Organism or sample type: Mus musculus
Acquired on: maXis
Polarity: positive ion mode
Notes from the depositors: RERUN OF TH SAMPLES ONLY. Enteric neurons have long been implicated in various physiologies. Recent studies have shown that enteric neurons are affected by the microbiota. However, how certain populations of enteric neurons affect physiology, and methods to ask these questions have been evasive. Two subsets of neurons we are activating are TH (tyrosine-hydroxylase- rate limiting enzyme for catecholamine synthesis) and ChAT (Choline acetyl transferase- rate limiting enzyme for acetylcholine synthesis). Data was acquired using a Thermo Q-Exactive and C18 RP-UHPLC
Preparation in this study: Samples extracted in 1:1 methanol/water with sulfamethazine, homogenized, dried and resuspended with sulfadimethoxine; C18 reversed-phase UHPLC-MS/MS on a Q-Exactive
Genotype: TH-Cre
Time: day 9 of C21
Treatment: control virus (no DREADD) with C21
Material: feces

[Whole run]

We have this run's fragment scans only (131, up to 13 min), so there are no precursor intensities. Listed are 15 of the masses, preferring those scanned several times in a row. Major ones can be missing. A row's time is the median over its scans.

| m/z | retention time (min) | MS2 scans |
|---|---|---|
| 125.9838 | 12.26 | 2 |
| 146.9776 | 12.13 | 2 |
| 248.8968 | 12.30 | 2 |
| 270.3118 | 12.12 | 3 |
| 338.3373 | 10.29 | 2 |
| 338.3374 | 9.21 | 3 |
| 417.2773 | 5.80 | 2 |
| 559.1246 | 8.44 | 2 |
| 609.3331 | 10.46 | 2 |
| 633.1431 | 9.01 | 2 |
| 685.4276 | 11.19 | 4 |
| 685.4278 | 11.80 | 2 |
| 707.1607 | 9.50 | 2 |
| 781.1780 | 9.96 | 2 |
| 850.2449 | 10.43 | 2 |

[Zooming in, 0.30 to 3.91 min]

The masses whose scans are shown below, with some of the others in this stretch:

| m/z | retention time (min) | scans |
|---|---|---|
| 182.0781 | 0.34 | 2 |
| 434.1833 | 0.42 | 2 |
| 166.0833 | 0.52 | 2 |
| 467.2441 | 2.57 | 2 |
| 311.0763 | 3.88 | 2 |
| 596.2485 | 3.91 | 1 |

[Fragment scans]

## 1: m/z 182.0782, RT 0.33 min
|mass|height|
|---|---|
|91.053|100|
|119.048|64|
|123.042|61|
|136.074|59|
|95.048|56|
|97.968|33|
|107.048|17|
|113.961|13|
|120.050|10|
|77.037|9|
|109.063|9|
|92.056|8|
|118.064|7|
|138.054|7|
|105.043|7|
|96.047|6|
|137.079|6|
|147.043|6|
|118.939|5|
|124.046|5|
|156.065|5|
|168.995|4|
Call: Likely Tyrosine, NC(Cc1ccc(O)cc1)C(=O)O (C9H11NO3, [M+H]+). Class: Carboxylic acids and derivatives.
Candidates for C9H11NO3 [M+H]+, with the chance of each: 0.89 Tyrosine, NC(Cc1ccc(O)cc1)C(=O)O; 0.11 none of these
Peak assignments: 156.065 = C7H10NO3+ (loss of C2H2); 147.043 = C9H7O2+ (loss of H2O + NH3); 138.054 = C7H8NO2+ (loss of C2H4O); 136.074 = C8H10NO+ tyrosine immonium; 123.042 = C7H7O2+ (loss of C2H5NO); 119.048 = C8H7O+ (loss of CH5NO2); 118.064 = C8H8N+ (loss of CH2O2 + H2O); 109.063 = C7H9O+ (loss of C2H3NO2); 107.048 = C7H7O+ hydroxybenzyl; 95.048 = C6H7O+ (loss of C3H5NO2); 91.053 = C7H7+ benzyl/tropylium; 77.037 = C6H5+ phenyl

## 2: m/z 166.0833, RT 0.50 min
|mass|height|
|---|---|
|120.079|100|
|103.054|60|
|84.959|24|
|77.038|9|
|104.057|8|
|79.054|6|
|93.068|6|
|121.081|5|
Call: Ion C9H12NO2+, likely [M+H]+ of C9H11NO2; structure open.
Candidates for C9H11NO2 [M+H]+, with the chance of each: 0.30 Phenylalanine, NC(Cc1ccccc1)C(=O)O; 0.70 none of these
Peak assignments: 120.079 = C8H10N+ (loss of CH2O2); 103.054 = C8H7+ (loss of CH5NO2); 93.068 = C7H9+ (loss of C2H3NO2); 79.054 = C6H7+ (loss of C3H5NO2); 77.038 = C6H5+ (loss of C3H7NO2)

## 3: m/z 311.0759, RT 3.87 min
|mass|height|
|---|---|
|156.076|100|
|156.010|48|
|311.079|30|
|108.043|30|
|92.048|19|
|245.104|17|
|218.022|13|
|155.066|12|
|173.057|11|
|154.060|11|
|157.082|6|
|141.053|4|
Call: Tentatively Sulfadimethoxine, COc1cc(NS(=O)(=O)c2ccc(N)cc2)nc(OC)n1 or a related isomer (C12H14N4O4S, [M+H]+).
Candidates for C12H14N4O4S [M+H]+, with the chance of each: 0.10 Sulfadimethoxine, COc1cc(NS(=O)(=O)c2ccc(N)cc2)nc(OC)n1; 0.06 Sulfadoxine, COc1ncnc(NS(=O)(=O)c2ccc(N)cc2)c1OC; 0.04 sulphamoprine, COc1cc(OC)nc(NS(=O)(=O)c2ccc(N)cc2)n1; 0.80 none of these
Peak assignments: 311.079 = C12H15N4O4S+ (precursor); 245.104 = C12H13N4O2+ (loss of H2O2S); 218.022 = C6H8N3O4S+ (loss of C6H7N); 156.076 = C6H10N3O2+; 156.010 = C6H6NO2S+; 154.060 = C6H8N3O2+; 141.053 = C7H9O3+; 108.043 = C6H6NO+; 92.048 = C6H6N+

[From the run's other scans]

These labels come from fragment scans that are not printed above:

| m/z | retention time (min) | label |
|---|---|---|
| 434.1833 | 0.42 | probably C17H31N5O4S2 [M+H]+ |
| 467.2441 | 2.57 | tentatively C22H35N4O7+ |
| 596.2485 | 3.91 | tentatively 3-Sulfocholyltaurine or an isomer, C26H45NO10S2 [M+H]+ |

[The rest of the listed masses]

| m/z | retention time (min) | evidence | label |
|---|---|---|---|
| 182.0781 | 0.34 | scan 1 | likely Tyrosine, C9H11NO3 [M+H]+ |
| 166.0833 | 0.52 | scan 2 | probably C9H11NO2 [M+H]+ |
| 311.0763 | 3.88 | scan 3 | tentatively Sulfadimethoxine or an isomer, C12H14N4O4S [M+H]+, often an added standard |